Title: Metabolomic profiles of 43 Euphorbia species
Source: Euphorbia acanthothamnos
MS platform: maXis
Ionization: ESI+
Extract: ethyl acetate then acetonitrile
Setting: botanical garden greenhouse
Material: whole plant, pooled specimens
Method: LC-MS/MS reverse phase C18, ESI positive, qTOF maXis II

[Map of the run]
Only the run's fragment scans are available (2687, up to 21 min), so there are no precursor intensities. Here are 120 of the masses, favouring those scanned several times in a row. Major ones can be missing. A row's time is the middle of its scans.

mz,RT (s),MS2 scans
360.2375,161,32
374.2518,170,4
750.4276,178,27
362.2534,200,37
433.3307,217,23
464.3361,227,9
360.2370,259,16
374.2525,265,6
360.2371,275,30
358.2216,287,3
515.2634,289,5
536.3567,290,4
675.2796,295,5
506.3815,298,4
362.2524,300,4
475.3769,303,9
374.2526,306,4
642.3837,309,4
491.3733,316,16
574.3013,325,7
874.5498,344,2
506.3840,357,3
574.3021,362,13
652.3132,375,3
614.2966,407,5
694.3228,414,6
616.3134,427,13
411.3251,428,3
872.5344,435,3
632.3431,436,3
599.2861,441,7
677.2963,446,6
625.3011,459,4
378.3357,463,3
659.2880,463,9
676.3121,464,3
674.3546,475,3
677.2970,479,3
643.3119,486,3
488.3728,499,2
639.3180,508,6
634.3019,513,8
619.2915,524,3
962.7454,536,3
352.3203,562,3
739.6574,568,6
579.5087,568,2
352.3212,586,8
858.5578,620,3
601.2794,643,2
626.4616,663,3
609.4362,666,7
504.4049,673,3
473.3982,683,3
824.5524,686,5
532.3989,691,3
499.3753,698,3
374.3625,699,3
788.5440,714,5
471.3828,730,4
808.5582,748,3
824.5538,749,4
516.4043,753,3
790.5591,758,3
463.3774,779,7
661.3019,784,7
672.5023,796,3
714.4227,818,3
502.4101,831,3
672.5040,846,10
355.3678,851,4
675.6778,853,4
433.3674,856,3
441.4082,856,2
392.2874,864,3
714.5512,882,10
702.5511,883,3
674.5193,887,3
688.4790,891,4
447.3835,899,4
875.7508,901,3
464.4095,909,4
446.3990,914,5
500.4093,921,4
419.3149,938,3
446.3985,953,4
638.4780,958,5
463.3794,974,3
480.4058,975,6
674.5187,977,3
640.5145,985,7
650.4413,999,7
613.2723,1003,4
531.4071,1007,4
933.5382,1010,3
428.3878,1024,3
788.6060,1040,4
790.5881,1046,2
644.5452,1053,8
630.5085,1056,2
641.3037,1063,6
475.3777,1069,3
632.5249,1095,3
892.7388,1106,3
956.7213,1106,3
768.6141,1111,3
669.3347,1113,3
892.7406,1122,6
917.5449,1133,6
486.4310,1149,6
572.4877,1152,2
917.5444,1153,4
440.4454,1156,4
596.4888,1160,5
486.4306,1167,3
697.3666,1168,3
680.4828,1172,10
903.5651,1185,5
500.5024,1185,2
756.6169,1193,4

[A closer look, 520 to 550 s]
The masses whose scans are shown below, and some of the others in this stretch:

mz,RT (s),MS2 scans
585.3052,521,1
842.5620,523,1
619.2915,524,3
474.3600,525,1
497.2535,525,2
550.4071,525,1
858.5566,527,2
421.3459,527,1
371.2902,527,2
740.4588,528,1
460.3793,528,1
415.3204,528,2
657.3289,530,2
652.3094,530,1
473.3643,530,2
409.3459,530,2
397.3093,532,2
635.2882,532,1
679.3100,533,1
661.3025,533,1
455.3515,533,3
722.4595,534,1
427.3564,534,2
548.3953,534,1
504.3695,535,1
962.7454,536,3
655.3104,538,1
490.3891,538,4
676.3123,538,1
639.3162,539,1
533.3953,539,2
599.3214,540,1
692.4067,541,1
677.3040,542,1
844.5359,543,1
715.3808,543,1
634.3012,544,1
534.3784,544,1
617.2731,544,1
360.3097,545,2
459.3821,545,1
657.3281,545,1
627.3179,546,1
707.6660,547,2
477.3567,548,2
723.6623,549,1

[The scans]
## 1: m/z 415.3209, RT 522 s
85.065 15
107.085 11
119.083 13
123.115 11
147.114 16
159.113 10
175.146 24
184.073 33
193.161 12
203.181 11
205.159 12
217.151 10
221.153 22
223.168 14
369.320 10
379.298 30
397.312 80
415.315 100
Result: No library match. Formula: undetermined. Neutral losses: 2 H2O to 379.298. By mass alone: 123.115 C9H15+, 107.085 C8H11+, 85.065 C5H9O+.

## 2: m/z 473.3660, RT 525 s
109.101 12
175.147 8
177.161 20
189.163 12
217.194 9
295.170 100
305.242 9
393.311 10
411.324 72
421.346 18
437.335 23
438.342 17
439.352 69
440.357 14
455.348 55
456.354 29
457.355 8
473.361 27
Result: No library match. Formula: undetermined. By mass alone: 109.101 C8H13+.

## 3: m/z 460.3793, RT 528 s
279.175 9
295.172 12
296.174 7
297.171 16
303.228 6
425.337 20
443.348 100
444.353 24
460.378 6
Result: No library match. Candidate ion formulas, none certain: C29H50NO3+, score 0.23.

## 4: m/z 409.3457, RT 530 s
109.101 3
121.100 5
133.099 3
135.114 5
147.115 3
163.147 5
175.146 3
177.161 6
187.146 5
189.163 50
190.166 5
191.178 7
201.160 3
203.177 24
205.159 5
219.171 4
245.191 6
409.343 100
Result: Ion formula C29H45O+; adduct and structure open. Confidence 0.99.
Structure candidates for C29H44O [M+H]+, most likely first:
- 24-Norursa-3,12-dien-11-one, CC1=CCCC2(C)C1CCC1(C)C2C(=O)C=C2C3C(C)C(C)CCC3(C)CCC21C 0.10
- CC1(C)CCC2=C(C1)C1=CCC3C4(C)CCC(=O)C(C)(C)C4CCC3(C)C1(C)CC2 (in silico) 0.03
- not listed 0.87
Fragment ions:
- 109.101: C8H13+
- 147.115: C11H15+
- 163.147: C12H19+
- 175.146: C13H19+
- 187.146: C14H19+
- 189.163: C14H21+
- 191.178: C14H23+
- 203.177: C15H23+
- 409.343: precursor

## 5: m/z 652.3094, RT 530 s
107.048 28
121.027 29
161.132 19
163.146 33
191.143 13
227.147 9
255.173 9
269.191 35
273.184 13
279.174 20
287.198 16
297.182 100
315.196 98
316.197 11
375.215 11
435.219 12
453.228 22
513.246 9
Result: Best ion formula, uncertain: C36H46NO10+. Confidence 0.79.
Fragment ions:
- 107.048: C7H7O+
- 121.027: C7H5O2+
- 163.146: C12H19+
- 191.143: C13H19O+
- 255.173: C18H23O+
- 273.184: C18H25O2+
- 279.174: C20H23O+
- 287.198: C19H27O2+
- 297.182: C20H25O2+
- 315.196: C23H25N+•
- 375.215: C22H31O5+
- 435.219: C20H35O10+
- 453.228: C30H31NO3+•
- 513.246: C29H37O8+ (C7H9NO2 lost)

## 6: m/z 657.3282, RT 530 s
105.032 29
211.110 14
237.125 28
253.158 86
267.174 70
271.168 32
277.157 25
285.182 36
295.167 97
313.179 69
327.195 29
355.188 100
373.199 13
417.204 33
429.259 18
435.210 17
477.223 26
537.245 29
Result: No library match. Candidate ion formulas, none certain: C40H46N2NaO5+, score 0.25.

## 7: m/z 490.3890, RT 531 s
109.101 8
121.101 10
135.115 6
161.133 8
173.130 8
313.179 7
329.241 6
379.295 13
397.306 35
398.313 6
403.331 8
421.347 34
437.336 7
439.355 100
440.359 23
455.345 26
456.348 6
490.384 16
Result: Best ion formula, uncertain: C30H52NO4+. This ion alone may not settle the call.

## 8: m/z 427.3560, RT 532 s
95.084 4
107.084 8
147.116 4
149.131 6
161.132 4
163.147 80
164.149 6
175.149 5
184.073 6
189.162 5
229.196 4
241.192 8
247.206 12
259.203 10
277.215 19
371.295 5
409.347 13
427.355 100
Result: Ion formula C29H47O2+; adduct and structure open. Confidence 0.96.
Fragment ions:
- 95.084: C7H11+
- 107.084: C8H11+
- 147.116: C11H15+
- 149.131: C11H17+
- 163.147: C12H19+
- 189.162: C14H21+
- 259.203: C18H27O+ (C11H20O lost)
- 277.215: C18H29O2+ (C11H18 lost)
- 427.355: precursor

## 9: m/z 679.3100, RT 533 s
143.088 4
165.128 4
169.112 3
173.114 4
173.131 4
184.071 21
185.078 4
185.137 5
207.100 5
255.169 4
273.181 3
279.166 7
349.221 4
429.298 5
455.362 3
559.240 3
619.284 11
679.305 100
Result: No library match. Formula: undetermined. Neutral losses: C2H4O2 to 619.284. By mass alone: 173.131 C13H17+.

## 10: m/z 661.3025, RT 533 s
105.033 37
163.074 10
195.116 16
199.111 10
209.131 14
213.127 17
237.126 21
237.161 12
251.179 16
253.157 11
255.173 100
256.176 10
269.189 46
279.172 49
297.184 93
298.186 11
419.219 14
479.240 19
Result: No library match. Formula: undetermined.

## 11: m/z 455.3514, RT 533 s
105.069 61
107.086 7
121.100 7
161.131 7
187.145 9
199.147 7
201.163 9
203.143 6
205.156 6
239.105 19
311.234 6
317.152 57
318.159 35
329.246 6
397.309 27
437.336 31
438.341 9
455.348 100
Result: Ion formula C30H47O3+; adduct and structure open. Confidence 0.98.
Fragment ions:
- 105.069: C8H9+
- 107.086: C8H11+
- 199.147: C15H19+
- 201.163: C15H21+
- 239.105: C16H15O2+
- 311.234: C22H31O+ (C8H16O2 lost)
- 329.246: C22H33O2+ (C8H14O lost)
- 397.309: C27H41O2+ (C3H6O lost)
- 455.348: precursor

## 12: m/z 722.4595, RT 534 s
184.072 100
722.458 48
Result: A weak lead: PC 28:2;O3, C36H68NO11P, [M+H]+. Confidence 0.69.
Fragment ions:
- 184.072: C5H15NO4P+
- 722.458: precursor

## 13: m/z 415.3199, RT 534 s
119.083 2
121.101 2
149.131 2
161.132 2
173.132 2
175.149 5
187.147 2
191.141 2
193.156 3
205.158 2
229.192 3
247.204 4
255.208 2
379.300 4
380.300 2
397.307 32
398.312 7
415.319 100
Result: Likely formula C27H42O3 ([M+H]+, ion C27H43O3+). Confidence 0.85.
Fragment ions:
- 149.131: C11H17+
- 173.132: C13H17+
- 187.147: C14H19+
- 191.141: C13H19O+
- 205.158: C14H21O+
- 247.204: C17H27O+ (C10H16O2 lost)
- 255.208: C19H27+ (C8H16O3 lost)
- 397.307: C27H41O2+ (H2O lost)
- 415.319: precursor

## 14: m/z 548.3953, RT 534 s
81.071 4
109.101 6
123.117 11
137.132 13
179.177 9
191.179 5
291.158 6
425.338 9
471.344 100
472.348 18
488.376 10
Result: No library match. Formula: undetermined. By mass alone: 137.132 C10H17+, 109.101 C8H13+.

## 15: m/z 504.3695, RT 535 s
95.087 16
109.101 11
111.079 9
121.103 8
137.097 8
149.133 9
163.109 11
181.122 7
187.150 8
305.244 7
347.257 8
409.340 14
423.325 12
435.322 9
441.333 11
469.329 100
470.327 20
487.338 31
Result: Best ion formula, uncertain: C30H50NO5+. This scan alone may not settle the call. Confidence 0.82.
Structure candidates for C30H46O5 [M+NH4]+, most likely first:
- Quillaic acid, CC1(C)CCC2(C(=O)O)C(O)CC3(C)C(=CCC4C5(C)CCC(O)C(C)(C=O)C5CCC43C)C2C1 0.17
- Bassic acid, CC1(C)CCC2(C(=O)O)CCC3(C)C(=CCC4C5(C)CC(O)C(O)C(C)(CO)C5=CCC43C)C2C1 0.04
- 21-Hydroxygypsogenin, CC1(C)CC2C3=CCC4C5(C)CCC(O)C(C)(C=O)C5CCC4(C)C3(C)CCC2(C(=O)O)CC1O 0.04
- CC1C(=O)CC2(C(=O)O)CCC3(C)C(=CCC4C5(C)C(O)CC(O)C(C)(C)C5CCC43C)C2C1C 0.03
- not listed 0.72
Fragment ions:
- 109.101: C8H13+
- 111.079: C7H11O+
- 181.122: C11H17O2+
- 347.257: C22H35O3+ (C8H15NO2 lost)
- 441.333: C29H45O3+ (CH5NO2 lost)
- 469.329: C30H45O4+ (H2O + NH3 lost)
- 487.338: C30H47O5+ (NH3 lost)

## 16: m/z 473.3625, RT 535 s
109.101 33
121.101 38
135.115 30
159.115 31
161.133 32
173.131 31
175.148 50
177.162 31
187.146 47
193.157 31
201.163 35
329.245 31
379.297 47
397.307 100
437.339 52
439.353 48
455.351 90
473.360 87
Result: Ion formula C30H49O4+; adduct and structure open. Confidence 1.00. Likely class: Prenol lipids.
Fragment ions:
- 109.101: C8H13+
- 135.115: C10H15+
- 159.115: C12H15+
- 173.131: C13H17+
- 175.148: C13H19+
- 177.162: C13H21+
- 193.157: C13H21O+
- 201.163: C15H21+
- 329.245: C22H33O2+ (C8H16O2 lost)
- 379.297: C27H39O+
- 397.307: C27H41O2+ (C3H8O2 lost)
- 437.339: C30H45O2+ (2 H2O lost)
- 455.351: C30H47O3+ (H2O lost)
- 473.360: precursor

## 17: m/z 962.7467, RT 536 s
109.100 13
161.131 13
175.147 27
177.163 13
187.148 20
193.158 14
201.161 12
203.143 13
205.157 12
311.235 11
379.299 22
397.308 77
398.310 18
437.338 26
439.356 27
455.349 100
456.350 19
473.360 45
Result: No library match. Formula: undetermined. By mass alone: 109.100 C8H13+.

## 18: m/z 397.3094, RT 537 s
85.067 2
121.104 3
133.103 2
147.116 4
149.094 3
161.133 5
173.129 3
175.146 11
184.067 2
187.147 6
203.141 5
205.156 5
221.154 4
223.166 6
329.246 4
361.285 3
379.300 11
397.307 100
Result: Ion formula C27H41O2+; adduct and structure open. This scan alone may not settle the call.

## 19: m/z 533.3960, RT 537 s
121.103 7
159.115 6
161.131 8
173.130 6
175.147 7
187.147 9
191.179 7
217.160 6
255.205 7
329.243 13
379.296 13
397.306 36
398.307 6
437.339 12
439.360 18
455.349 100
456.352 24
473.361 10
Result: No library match. Formula: undetermined.

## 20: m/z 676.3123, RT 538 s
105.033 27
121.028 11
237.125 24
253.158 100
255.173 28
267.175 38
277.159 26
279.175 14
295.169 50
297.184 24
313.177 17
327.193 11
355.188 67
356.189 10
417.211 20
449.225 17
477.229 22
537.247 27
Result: Best ion formula, uncertain: C38H46NO10+. Confidence 0.53.
Fragment ions:
- 105.033: C7H5O+
- 121.028: C7H5O2+
- 237.125: C17H17O+
- 255.173: C18H23O+
- 297.184: C20H25O2+
- 313.177: C20H25O3+
- 327.193: C21H27O3+
- 355.188: C22H27O4+
- 417.211: C23H31NO6+•
- 449.225: C35H29+

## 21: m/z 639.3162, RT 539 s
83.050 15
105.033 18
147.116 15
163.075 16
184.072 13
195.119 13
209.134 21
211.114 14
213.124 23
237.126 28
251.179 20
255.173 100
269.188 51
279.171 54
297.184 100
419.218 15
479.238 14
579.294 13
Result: Ion formula C36H47O10+; adduct and structure open. Confidence 0.97. Likely class: Prenol lipids.
Fragment ions:
- 105.033: C7H5O+
- 147.116: C11H15+
- 163.075: C10H11O2+
- 237.126: C17H17O+
- 251.179: C19H23+
- 255.173: C18H23O+
- 269.188: C19H25O+
- 297.184: C20H25O2+
- 419.218: C27H31O4+
- 479.238: C29H35O6+ (C7H12O4 lost)
- 579.294: C34H43O8+ (C2H4O2 lost)

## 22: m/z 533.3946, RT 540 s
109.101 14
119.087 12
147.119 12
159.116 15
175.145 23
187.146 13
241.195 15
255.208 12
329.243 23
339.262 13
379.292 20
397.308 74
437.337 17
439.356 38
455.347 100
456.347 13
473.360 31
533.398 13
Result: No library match. Formula: undetermined. Neutral losses: C6H6 to 455.347. By mass alone: 159.116 C12H15+, 109.101 C8H13+.

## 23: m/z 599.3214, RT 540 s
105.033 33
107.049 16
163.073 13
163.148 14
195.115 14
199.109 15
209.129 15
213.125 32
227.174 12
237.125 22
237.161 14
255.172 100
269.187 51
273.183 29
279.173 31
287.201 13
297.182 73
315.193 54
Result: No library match. Formula: undetermined. By mass alone: 163.148 C12H19+, 107.049 C7H7O+.

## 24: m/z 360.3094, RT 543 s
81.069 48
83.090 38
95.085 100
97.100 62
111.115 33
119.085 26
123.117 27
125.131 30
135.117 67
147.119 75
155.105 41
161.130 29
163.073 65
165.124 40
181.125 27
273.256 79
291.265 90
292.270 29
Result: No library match. Formula: undetermined. By mass alone: 135.117 C10H15+, 125.131 C9H17+, 119.085 C9H11+, 95.085 C7H11+, 81.069 C6H9+.

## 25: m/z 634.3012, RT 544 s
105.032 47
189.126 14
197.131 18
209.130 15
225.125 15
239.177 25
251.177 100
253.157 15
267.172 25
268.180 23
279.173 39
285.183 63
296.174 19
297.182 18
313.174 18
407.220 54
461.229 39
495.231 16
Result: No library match. Formula: undetermined.

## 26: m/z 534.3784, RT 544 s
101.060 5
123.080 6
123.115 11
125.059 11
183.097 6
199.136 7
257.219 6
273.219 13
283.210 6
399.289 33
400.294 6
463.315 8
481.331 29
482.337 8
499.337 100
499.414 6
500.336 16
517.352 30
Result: Ion formula C31H52NO6+; adduct and structure open. Confidence 0.91.
Fragment ions:
- 123.080: C8H11O+
- 123.115: C9H15+
- 125.059: C7H9O2+
- 273.219: C19H29O+
- 399.289: C29H37N+•
- 499.337: C31H47O5+ (H2O + NH3 lost)
- 500.336: C30H46NO5+

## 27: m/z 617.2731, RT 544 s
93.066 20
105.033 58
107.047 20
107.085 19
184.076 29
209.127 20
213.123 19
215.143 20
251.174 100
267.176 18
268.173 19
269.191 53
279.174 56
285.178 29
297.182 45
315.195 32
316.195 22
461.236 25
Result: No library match. Formula: undetermined. By mass alone: 107.085 C8H11+.

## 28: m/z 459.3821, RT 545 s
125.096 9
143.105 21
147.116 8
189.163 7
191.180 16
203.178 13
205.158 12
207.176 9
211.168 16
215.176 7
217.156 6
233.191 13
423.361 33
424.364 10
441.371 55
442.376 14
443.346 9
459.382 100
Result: Likely formula C30H50O3 ([M+H]+, ion C30H51O3+). Confidence 0.84.
Fragment ions:
- 125.096: C8H13O+
- 143.105: C8H15O2+
- 147.116: C11H15+
- 189.163: C14H21+
- 203.178: C15H23+
- 205.158: C14H21O+
- 211.168: C13H23O2+
- 423.361: C30H47O+ (2 H2O lost)
- 441.371: C30H49O2+ (H2O lost)
- 459.382: precursor

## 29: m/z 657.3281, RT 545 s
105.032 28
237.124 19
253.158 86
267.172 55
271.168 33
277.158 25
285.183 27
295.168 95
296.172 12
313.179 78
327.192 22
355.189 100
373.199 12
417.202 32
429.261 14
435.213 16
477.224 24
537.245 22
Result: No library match. Candidate ion formulas, none certain: C40H46N2NaO5+, score 0.26.

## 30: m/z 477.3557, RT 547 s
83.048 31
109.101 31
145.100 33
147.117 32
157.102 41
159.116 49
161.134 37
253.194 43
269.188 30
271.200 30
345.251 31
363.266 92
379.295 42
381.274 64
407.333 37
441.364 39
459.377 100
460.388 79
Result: Best ion formula, uncertain: C29H49O5+. This scan alone may not settle the call. Much of the strong signal is not assigned to this ion.

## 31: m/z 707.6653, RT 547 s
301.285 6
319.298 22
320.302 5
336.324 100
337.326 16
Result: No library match. Candidate ion formulas, none certain: C44H87N2O4+, score 0.76. If right, neutral C44H86N2O4, [M+H]+. Assuming C44H87N2O4+: fragments: 336.324 C22H42NO+, 319.298 C22H39O+.

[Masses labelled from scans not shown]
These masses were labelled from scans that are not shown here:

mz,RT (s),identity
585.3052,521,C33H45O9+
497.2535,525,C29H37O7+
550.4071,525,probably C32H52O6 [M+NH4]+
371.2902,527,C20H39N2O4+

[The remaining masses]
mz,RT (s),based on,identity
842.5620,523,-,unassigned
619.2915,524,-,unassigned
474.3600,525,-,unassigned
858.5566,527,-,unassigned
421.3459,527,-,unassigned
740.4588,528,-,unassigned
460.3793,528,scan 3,unassigned
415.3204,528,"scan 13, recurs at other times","probably C27H42O3 [M+H]+ (perhaps background, or a peak's tail)"
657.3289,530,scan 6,unassigned
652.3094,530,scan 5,tentatively C36H46NO10+
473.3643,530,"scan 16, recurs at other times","C30H49O4+ (perhaps background, or a peak's tail)"
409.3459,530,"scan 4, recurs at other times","C29H45O+ (perhaps background, or a peak's tail)"
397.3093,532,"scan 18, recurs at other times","probably C27H41O2+ (perhaps background, or a peak's tail)"
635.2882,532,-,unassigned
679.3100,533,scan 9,unassigned
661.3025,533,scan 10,unassigned
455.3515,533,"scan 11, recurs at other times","C30H47O3+ (perhaps background, or a peak's tail)"
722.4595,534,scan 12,"tentatively PC 28:2;O3, C36H68NO11P [M+H]+"
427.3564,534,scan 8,C29H47O2+
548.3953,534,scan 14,unassigned
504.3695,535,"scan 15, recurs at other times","tentatively C30H50NO5+ (perhaps background, or a peak's tail)"
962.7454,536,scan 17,unassigned
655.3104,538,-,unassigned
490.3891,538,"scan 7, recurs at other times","tentatively C30H52NO4+ (perhaps background, or a peak's tail)"
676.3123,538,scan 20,tentatively C38H46NO10+
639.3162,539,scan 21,C36H47O10+
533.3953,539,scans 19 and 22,unassigned
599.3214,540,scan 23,unassigned
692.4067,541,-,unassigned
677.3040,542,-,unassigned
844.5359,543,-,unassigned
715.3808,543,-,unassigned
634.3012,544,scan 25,unassigned
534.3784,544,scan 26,C31H52NO6+
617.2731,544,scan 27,unassigned
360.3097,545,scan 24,unassigned
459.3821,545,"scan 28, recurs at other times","probably C30H50O3 [M+H]+ (perhaps background, or a peak's tail)"
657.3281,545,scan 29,unassigned
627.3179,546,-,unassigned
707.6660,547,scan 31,unassigned
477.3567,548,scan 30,tentatively C29H49O5+ (the spectrum may be mixed)
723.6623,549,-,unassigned